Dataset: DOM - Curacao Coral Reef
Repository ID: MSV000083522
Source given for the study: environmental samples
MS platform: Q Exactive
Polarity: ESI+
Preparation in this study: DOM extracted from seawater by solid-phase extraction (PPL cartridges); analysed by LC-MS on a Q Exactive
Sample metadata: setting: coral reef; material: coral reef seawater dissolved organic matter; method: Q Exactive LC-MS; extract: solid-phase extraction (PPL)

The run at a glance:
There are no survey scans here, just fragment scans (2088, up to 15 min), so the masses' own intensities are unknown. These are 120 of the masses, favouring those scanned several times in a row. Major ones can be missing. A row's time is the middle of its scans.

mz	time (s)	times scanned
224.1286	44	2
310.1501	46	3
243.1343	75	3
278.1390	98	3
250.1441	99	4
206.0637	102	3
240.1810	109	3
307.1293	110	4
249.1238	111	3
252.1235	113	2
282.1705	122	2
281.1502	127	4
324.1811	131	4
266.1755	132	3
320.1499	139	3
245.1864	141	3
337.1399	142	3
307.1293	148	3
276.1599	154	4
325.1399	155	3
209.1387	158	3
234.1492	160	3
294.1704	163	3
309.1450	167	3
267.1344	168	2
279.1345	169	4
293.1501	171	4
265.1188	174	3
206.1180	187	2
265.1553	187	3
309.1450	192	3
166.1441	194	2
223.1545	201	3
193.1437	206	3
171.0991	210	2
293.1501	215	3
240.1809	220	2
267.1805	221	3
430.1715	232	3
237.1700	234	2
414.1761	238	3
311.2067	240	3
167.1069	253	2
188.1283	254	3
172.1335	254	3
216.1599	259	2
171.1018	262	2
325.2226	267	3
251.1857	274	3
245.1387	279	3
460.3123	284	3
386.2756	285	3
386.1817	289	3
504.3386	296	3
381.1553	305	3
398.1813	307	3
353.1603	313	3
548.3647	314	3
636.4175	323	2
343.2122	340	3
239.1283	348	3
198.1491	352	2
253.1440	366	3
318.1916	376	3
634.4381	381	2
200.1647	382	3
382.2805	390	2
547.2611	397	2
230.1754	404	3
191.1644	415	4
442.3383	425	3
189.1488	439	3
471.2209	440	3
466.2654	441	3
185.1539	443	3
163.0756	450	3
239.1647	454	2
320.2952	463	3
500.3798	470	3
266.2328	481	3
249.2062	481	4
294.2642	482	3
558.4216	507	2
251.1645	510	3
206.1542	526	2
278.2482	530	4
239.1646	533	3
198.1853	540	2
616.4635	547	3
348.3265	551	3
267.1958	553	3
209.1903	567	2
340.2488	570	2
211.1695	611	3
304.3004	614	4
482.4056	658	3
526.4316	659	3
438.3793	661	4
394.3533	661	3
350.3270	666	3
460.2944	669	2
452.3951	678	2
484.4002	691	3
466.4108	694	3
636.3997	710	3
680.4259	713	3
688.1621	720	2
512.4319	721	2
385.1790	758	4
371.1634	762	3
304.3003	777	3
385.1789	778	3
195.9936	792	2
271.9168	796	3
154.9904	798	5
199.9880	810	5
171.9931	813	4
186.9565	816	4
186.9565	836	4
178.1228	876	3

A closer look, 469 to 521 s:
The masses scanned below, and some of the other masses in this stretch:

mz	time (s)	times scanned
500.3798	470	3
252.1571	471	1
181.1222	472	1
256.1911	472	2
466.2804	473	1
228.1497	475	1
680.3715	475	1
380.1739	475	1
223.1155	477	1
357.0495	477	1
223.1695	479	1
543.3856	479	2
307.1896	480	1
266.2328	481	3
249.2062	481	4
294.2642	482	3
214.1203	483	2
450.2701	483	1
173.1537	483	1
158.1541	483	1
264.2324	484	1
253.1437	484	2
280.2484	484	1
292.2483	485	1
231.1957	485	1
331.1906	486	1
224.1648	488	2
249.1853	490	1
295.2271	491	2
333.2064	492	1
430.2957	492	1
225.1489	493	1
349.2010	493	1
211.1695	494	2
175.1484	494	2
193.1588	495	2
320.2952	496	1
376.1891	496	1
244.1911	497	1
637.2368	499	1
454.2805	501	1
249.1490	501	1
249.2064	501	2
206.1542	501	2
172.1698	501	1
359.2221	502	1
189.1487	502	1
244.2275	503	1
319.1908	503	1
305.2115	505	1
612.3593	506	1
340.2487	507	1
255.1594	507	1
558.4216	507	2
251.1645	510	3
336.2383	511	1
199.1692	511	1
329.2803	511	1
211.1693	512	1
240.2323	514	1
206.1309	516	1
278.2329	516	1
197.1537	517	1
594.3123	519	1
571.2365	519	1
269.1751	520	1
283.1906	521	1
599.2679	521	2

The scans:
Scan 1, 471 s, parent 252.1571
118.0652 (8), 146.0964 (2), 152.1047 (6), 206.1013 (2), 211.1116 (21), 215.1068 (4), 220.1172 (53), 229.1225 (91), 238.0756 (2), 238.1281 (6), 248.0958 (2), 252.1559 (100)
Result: Best ion formula, uncertain: C12H23NNaO3+. This ion alone may not settle the call. Much of the strong signal is not assigned to this ion.

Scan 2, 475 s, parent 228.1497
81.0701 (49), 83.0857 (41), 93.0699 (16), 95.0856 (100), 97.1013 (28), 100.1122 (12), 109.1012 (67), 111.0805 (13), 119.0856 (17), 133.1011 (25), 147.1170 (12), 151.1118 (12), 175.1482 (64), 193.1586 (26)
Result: Best ion formula, uncertain: C14H18N3+.
Annotated peaks: 147.1170 C11H15+ (loss of C3H3N3) | 133.1011 C10H13+ (loss of C4H5N3) | 119.0856 C9H11+ (loss of C5H7N3) | 109.1012 C8H13+ (loss of C6H5N3) | 100.1122 C6H14N+ (loss of C8H4N2) | 97.1013 C7H13+ (loss of C7H5N3) | 95.0856 C7H11+ (loss of C7H7N3) | 93.0699 C7H9+ (loss of C7H9N3) | 83.0857 C6H11+ (loss of C8H7N3) | 81.0701 C6H9+ (loss of C8H9N3)

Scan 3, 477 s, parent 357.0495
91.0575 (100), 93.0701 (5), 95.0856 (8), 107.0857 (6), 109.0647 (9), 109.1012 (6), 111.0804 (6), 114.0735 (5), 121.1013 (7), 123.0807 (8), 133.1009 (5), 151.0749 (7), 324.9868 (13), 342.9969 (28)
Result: Small ions: 133.1009 C10H13+, 123.0807 C8H11O+, 121.1013 C9H13+, 111.0804 C7H11O+, 109.1012 C8H13+, 109.0647 C7H9O+, 107.0857 C8H11+, 95.0856 C7H11+, 93.0701 C7H9+. Candidate ion formulas, none certain: C15H18ClN2O2S2+, score 0.16.

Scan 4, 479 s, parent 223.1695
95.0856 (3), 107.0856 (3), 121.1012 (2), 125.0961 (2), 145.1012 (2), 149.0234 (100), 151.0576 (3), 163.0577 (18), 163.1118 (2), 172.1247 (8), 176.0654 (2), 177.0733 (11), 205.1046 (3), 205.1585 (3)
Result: Ion C14H23O2+, likely [M+H]+ of C14H22O2; structure open. Much of the strong signal is not assigned to this ion.

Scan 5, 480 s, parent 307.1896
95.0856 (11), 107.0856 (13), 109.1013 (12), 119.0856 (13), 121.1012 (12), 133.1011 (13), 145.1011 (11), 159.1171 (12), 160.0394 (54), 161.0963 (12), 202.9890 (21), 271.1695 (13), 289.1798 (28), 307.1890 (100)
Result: Composition C18H27O4+; not identified further.
Annotated peaks: 307.1890 C18H27O4+ precursor | 289.1798 C18H25O3+ (loss of H2O) | 271.1695 C18H23O2+ (loss of 2 H2O) | 161.0963 C11H13O+ (loss of C7H14O3) | 159.1171 C12H15+ (loss of C6H12O4) | 145.1011 C11H13+ (loss of C7H14O4) | 133.1011 C10H13+ (loss of C8H14O4) | 121.1012 C9H13+ (loss of C9H14O4) | 119.0856 C9H11+ (loss of C9H16O4) | 109.1013 C8H13+ (loss of C10H14O4) | 107.0856 C8H11+ | 95.0856 C7H11+

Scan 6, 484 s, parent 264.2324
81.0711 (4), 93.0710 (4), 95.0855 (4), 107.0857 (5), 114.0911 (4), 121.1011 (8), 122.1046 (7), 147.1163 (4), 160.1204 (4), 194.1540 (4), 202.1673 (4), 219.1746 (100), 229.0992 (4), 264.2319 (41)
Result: Composition C17H30NO+; not identified further. This scan alone may not settle the call.
Annotated peaks: 264.2319 C17H30NO+ precursor | 219.1746 C15H23O+ (loss of C2H7N) | 121.1011 C9H13+ (loss of C8H17NO) | 107.0857 C8H11+ (loss of C9H19NO)

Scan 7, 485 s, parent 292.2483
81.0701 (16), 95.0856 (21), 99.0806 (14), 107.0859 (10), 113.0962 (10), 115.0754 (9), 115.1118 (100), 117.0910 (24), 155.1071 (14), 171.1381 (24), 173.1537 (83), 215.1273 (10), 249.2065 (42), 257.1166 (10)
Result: Best ion formula, uncertain: C15H34NO4+.
Annotated peaks: 249.2065 C13H29O4+ (loss of C2H5N) | 173.1537 C10H21O2+ (loss of C5H13NO2) | 155.1071 C9H15O2+ | 117.0910 C6H13O2+ (loss of C9H21NO2) | 115.1118 C7H15O+ (loss of C8H19NO3) | 115.0754 C6H11O2+ | 113.0962 C7H13O+ | 107.0859 C8H11+ | 99.0806 C6H11O+ | 95.0856 C7H11+ | 81.0701 C6H9+

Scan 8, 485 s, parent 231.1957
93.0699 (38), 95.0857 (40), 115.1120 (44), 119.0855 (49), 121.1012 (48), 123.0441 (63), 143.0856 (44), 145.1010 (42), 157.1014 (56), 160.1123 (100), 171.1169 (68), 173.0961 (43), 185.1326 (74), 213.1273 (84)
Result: Best ion formula, uncertain: C13H27O3+. This ion alone may not settle the call.

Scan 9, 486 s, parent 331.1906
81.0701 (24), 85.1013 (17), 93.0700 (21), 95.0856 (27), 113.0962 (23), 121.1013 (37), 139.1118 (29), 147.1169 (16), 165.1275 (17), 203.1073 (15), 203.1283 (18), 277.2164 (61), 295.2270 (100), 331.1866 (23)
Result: Composition C20H27O4+; not identified further.
Annotated peaks: 331.1866 C20H27O4+ precursor | 203.1283 C10H19O4+ (loss of C10H8) | 203.1073 C13H15O2+ (loss of C7H12O2) | 165.1275 C11H17O+ (loss of C9H10O3) | 147.1169 C11H15+ (loss of C9H12O4) | 139.1118 C9H15O+ (loss of C11H12O3) | 121.1013 C9H13+ | 113.0962 C7H13O+ | 95.0856 C7H11+ | 93.0700 C7H9+ | 85.1013 C6H13+ | 81.0701 C6H9+

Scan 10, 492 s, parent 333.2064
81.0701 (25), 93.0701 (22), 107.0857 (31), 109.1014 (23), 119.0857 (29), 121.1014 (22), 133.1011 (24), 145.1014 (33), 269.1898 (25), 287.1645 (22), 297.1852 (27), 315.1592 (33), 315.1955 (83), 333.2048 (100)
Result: Ion C20H29O4+, likely [M+H]+ of C20H28O4; structure open.
Annotated peaks: 333.2048 C20H29O4+ precursor | 315.1955 C20H27O3+ (loss of H2O) | 297.1852 C20H25O2+ (loss of 2 H2O) | 287.1645 C18H23O3+ (loss of C2H6O) | 269.1898 C19H25O+ (loss of CH2O2 + H2O) | 145.1014 C11H13+ (loss of C9H16O4) | 133.1011 C10H13+ | 121.1014 C9H13+ | 119.0857 C9H11+ | 109.1014 C8H13+ | 107.0857 C8H11+ | 93.0701 C7H9+ | 81.0701 C6H9+

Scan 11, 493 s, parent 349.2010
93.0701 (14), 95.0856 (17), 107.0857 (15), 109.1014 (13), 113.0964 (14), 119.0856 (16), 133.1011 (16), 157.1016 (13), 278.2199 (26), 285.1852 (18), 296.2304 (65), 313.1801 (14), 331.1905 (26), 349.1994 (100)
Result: Ion C20H29O5+, likely [M+H]+ of C20H28O5; structure open.
Annotated peaks: 349.1994 C20H29O5+ precursor | 331.1905 C20H27O4+ (loss of H2O) | 313.1801 C20H25O3+ (loss of 2 H2O) | 285.1852 C19H25O2+ (loss of CH2O2 + H2O) | 157.1016 C12H13+ (loss of C8H16O5) | 133.1011 C10H13+ | 119.0856 C9H11+ | 113.0964 C7H13O+ | 109.1014 C8H13+ | 107.0857 C8H11+ | 95.0856 C7H11+ | 93.0701 C7H9+

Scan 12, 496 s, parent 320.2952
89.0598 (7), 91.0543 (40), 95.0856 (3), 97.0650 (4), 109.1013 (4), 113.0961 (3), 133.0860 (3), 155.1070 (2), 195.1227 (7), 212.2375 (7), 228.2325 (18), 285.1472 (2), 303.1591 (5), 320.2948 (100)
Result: Ion C21H38NO+, likely [M]+ of C21H38NO; structure open. This scan alone may not settle the call.
Chance of each structure for C21H38NO [M]+: benzyl-(2-hydroxydodecyl)-dimethylazanium, CCCCCCCCCCC(O)C[N+](C)(C)Cc1ccccc1 (26%) | something else (74%)
Annotated peaks: 320.2948 C21H38NO+ precursor | 228.2325 C14H30NO+ (loss of C7H8) | 212.2375 C14H30N+ (loss of C7H8O) | 113.0961 C7H13O+ | 109.1013 C8H13+ | 97.0650 C6H9O+ | 95.0856 C7H11+ | 91.0543 C7H7+

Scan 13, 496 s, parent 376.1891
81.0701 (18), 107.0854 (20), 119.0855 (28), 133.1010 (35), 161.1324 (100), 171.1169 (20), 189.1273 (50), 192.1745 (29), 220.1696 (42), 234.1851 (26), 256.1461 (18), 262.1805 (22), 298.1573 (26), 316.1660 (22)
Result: Small ions: 171.1169 C13H15+, 161.1324 C12H17+, 133.1010 C10H13+, 119.0855 C9H11+, 107.0854 C8H11+, 81.0701 C6H9+. Candidate ion formulas, none certain: C17H31NO6P+, score 0.49.

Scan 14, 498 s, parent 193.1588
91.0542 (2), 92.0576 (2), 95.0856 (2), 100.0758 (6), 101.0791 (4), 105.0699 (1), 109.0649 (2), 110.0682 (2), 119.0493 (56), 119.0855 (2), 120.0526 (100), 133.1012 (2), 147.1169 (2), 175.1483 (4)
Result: Composition C13H21O+; not identified further. This ion alone may not settle the call. Much of the strong signal is not assigned to this ion.

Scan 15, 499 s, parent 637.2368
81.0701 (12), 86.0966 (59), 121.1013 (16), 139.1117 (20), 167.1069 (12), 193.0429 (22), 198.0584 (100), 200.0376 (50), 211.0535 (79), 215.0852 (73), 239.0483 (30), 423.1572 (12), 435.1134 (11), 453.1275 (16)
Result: Small ions: 167.1069 C10H15O2+, 139.1117 C9H15O+, 121.1013 C9H13+, 86.0966 C5H12N+, 81.0701 C6H9+.

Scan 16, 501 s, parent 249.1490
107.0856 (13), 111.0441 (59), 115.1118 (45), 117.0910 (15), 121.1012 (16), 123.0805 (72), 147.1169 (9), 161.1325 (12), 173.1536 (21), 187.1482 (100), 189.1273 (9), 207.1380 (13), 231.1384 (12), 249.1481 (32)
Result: Composition C15H21O3+; not identified further.
Annotated peaks: 249.1481 C15H21O3+ precursor | 231.1384 C15H19O2+ (loss of H2O) | 207.1380 C13H19O2+ (loss of C2H2O) | 189.1273 C13H17O+ (loss of C2H4O2) | 187.1482 C14H19+ (loss of CH2O3) | 161.1325 C12H17+ (loss of C3H4O3) | 147.1169 C11H15+ (loss of C4H6O3) | 123.0805 C8H11O+ (loss of C7H10O2) | 121.1012 C9H13+ (loss of C6H8O3) | 117.0910 C6H13O2+ (loss of C9H8O) | 115.1118 C7H15O+ (loss of C8H6O2) | 111.0441 C6H7O2+ (loss of C9H14O) | 107.0856 C8H11+ (loss of C7H10O3)

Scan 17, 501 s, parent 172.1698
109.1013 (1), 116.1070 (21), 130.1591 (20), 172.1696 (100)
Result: Ion C10H22NO+, likely [M+H]+ of C10H21NO; structure open.
Chance of each structure for C10H21NO [M+H]+: N,N-Dibutylacetamide, CCCCN(CCCC)C(C)=O (17%) | something else (83%)
Annotated peaks: 172.1696 C10H22NO+ precursor | 130.1591 C8H20N+ (loss of C2H2O) | 116.1070 C6H14NO+ (loss of C4H8) | 109.1013 C8H13+

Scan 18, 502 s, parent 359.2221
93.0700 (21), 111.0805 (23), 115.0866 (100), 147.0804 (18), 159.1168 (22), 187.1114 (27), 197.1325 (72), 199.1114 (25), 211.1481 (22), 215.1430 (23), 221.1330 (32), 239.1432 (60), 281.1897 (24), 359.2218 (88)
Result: Composition C22H31O4+; not identified further.
Annotated peaks: 359.2218 C22H31O4+ precursor | 281.1897 C20H25O+ (loss of C2H6O3) | 239.1432 C17H19O+ (loss of C5H12O3) | 215.1430 C15H19O+ (loss of C7H12O3) | 211.1481 C16H19+ (loss of C6H12O4) | 199.1114 C14H15O+ (loss of C8H16O3) | 197.1325 C15H17+ (loss of C7H14O4) | 187.1114 C13H15O+ (loss of C9H16O3) | 159.1168 C12H15+ | 147.0804 C10H11O+ | 111.0805 C7H11O+ | 93.0700 C7H9+

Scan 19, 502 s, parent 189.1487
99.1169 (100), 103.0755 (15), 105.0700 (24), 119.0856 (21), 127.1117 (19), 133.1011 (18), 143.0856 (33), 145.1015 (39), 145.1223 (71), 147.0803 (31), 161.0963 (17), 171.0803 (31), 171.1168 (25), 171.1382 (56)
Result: Ion C10H21O3+, likely [M+H]+ of C10H20O3; structure open.
Annotated peaks: 171.1382 C10H19O2+ (loss of H2O) | 145.1223 C8H17O2+ (loss of C2H4O) | 127.1117 C8H15O+ (loss of C2H6O2) | 119.0856 C9H11+ | 105.0700 C8H9+ | 103.0755 C5H11O2+ (loss of C5H10O) | 99.1169 C7H15+ (loss of C3H6O3)

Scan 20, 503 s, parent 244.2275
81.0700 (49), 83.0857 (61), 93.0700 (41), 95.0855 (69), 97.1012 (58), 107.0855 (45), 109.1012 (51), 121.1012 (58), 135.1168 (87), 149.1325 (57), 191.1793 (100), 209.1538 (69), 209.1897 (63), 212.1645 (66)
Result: Composition C14H30NO2+; not identified further.
Annotated peaks: 209.1897 C14H25O+ (loss of H2O + NH3) | 191.1793 C14H23+ (loss of 2 H2O + NH3) | 149.1325 C11H17+ | 121.1012 C9H13+ | 109.1012 C8H13+ | 107.0855 C8H11+ | 97.1012 C7H13+ (loss of C7H17NO2) | 95.0855 C7H11+ | 93.0700 C7H9+ | 83.0857 C6H11+ (loss of C8H19NO2) | 81.0700 C6H9+

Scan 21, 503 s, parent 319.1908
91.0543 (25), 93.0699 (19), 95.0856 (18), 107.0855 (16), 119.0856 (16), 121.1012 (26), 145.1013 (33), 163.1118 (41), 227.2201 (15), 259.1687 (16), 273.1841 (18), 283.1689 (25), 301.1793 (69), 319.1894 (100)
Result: Composition C19H27O4+; not identified further.
Annotated peaks: 319.1894 C19H27O4+ precursor | 301.1793 C19H25O3+ (loss of H2O) | 283.1689 C19H23O2+ (loss of 2 H2O) | 273.1841 C18H25O2+ (loss of CH2O2) | 259.1687 C17H23O2+ (loss of C2H4O2) | 163.1118 C11H15O+ (loss of C8H12O3) | 145.1013 C11H13+ (loss of C8H14O4) | 121.1012 C9H13+ (loss of C10H14O4) | 119.0856 C9H11+ | 107.0855 C8H11+ | 95.0856 C7H11+ | 93.0699 C7H9+ | 91.0543 C7H7+

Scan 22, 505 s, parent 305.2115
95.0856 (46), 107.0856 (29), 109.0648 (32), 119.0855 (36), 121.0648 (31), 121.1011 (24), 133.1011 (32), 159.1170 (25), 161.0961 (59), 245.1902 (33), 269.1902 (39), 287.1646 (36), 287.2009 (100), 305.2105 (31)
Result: Composition C19H29O3+; not identified further.
Annotated peaks: 305.2105 C19H29O3+ precursor | 287.2009 C19H27O2+ (loss of H2O) | 269.1902 C19H25O+ (loss of 2 H2O) | 245.1902 C17H25O+ (loss of C2H4O2) | 161.0961 C11H13O+ (loss of C8H16O2) | 159.1170 C12H15+ (loss of C7H14O3) | 133.1011 C10H13+ (loss of C9H16O3) | 121.1011 C9H13+ (loss of C10H16O3) | 121.0648 C8H9O+ (loss of C11H20O2) | 119.0855 C9H11+ (loss of C10H18O3) | 109.0648 C7H9O+ (loss of C12H20O2) | 107.0856 C8H11+ (loss of C11H18O3) | 95.0856 C7H11+

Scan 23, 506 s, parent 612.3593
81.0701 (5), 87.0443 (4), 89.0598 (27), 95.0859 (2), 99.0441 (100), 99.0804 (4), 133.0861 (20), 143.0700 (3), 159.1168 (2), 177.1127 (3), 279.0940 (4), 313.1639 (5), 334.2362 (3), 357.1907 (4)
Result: Ion C28H54NO13+, likely [M+NH4]+ of C28H50O13; structure open. Class: Carboxylic acids and derivatives.
Annotated peaks: 313.1639 C16H25O6+ | 133.0861 C6H13O3+ | 99.0804 C6H11O+ | 99.0441 C5H7O2+ | 89.0598 C4H9O2+ | 81.0701 C6H9+

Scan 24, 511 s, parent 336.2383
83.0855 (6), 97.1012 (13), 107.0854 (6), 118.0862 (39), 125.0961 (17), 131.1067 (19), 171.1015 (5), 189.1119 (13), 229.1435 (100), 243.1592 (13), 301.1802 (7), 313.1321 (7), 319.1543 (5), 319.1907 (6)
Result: Best ion formula, uncertain: C16H34NO6+.
Annotated peaks: 243.1592 C13H23O4+ | 189.1119 C9H17O4+ (loss of C7H17NO2) | 171.1015 C9H15O3+ | 131.1067 C7H15O2+ | 125.0961 C8H13O+ | 107.0854 C8H11+ | 97.1012 C7H13+ | 83.0855 C6H11+

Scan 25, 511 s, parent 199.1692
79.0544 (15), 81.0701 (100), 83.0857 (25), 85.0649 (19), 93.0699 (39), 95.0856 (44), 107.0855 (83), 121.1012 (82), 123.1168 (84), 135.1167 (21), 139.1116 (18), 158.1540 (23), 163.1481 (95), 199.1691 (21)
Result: Ion C12H23O2+, likely [M+H]+ of C12H22O2; structure open.
Annotated peaks: 199.1691 C12H23O2+ precursor | 163.1481 C12H19+ (loss of 2 H2O) | 139.1116 C9H15O+ (loss of C3H8O) | 135.1167 C10H15+ | 123.1168 C9H15+ (loss of C3H8O2) | 121.1012 C9H13+ | 107.0855 C8H11+ | 95.0856 C7H11+ (loss of C5H12O2) | 93.0699 C7H9+ | 85.0649 C5H9O+ (loss of C7H14O) | 83.0857 C6H11+ (loss of C6H12O2) | 81.0701 C6H9+ (loss of C6H14O2) | 79.0544 C6H7+

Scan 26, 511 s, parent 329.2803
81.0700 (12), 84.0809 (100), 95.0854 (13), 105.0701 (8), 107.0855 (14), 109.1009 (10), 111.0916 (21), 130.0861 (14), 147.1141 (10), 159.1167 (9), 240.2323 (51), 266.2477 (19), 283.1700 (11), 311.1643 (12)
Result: Ion C18H37N2O3+, likely [M+H]+ of C18H36N2O3; structure open.
Chance of each structure for C18H36N2O3 [M+H]+: Lauroyl Lysine, CCCCCCCCCCCC(=O)NCCCCC(N)C(=O)O (26%) | Lys-C12:0, CCCCCCCCCCCC(=O)NC(CCCCN)C(=O)O (8%) | something else (66%)
Annotated peaks: 266.2477 C17H32NO+ (loss of CH5NO2) | 240.2323 C15H30NO+ (loss of C3H7NO2) | 159.1167 C12H15+ | 130.0861 C6H12NO2+ (loss of C12H25NO) | 111.0916 C6H11N2+ | 109.1009 C8H13+ | 107.0855 C8H11+ | 105.0701 C8H9+ | 95.0854 C7H11+ | 84.0809 C5H10N+ | 81.0700 C6H9+

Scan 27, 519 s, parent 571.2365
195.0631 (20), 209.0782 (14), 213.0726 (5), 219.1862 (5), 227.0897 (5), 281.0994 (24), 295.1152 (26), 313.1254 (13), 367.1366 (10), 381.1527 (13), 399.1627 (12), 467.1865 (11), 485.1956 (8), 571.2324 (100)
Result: Unknown.

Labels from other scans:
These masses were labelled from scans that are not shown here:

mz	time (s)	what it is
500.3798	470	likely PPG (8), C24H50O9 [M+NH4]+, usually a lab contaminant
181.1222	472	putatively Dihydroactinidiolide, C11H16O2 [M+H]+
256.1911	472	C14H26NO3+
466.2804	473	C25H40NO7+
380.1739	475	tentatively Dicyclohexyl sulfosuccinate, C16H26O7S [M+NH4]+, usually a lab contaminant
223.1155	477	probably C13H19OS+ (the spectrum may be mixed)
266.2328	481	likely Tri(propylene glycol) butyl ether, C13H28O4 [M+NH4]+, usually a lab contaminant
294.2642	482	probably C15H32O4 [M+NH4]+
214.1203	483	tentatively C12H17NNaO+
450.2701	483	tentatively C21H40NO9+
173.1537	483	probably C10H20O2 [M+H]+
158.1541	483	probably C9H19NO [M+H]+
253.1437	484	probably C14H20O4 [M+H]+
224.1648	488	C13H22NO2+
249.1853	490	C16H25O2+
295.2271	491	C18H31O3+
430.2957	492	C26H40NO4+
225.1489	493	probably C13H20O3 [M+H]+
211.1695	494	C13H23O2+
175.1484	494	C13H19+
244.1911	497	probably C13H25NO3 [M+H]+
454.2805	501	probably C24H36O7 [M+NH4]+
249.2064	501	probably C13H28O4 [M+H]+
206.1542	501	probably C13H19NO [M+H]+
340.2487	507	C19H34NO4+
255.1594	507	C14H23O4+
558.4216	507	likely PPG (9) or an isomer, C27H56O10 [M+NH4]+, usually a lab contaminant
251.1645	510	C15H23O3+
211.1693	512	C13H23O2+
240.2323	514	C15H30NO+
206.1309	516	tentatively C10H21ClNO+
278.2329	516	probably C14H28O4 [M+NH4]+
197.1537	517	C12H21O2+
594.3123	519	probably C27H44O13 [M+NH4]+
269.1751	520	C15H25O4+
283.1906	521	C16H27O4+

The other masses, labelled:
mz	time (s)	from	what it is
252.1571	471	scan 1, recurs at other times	tentatively C12H23NNaO3+ (the spectrum may be mixed) (perhaps background, or a peak's tail)
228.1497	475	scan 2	tentatively C14H18N3+
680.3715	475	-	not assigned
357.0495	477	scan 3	not assigned
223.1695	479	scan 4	probably C14H22O2 [M+H]+ (the spectrum may be mixed)
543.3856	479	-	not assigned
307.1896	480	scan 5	C18H27O4+
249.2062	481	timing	probably [M+H]+ of the molecule that gives 266.2328 (likely Tri(propylene glycol) butyl ether), usually a lab contaminant
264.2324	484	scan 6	probably C17H30NO+
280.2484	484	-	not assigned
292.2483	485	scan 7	tentatively C15H34NO4+
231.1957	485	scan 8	tentatively C13H27O3+
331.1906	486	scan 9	C20H27O4+
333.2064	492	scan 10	probably C20H28O4 [M+H]+
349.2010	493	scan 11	probably C20H28O5 [M+H]+
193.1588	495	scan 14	probably C13H21O+ (the spectrum may be mixed)
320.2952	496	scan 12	probably C21H38NO [M]+
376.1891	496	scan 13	not assigned
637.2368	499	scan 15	not assigned
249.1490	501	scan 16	C15H21O3+
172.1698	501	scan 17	probably C10H21NO [M+H]+
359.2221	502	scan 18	C22H31O4+
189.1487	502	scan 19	probably C10H20O3 [M+H]+
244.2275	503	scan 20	C14H30NO2+
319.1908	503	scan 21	C19H27O4+
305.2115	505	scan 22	C19H29O3+
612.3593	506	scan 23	probably C28H50O13 [M+NH4]+
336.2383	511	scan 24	tentatively C16H34NO6+
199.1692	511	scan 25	probably C12H22O2 [M+H]+
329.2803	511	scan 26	probably C18H36N2O3 [M+H]+
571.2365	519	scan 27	not assigned
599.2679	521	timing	probably [M+Na]+ of the molecule that gives 594.3123 (C27H44O13)

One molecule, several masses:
- At 481 s, 2 masses probably come from one molecule, likely Tri(propylene glycol) butyl ether (C13H28O4), usually a lab contaminant: 266.2328 [M+NH4]+ and 249.2062 [M+H]+.
- At 519 s, 2 masses probably come from one molecule, C27H44O13: 594.3123 [M+NH4]+ and 599.2679 [M+Na]+.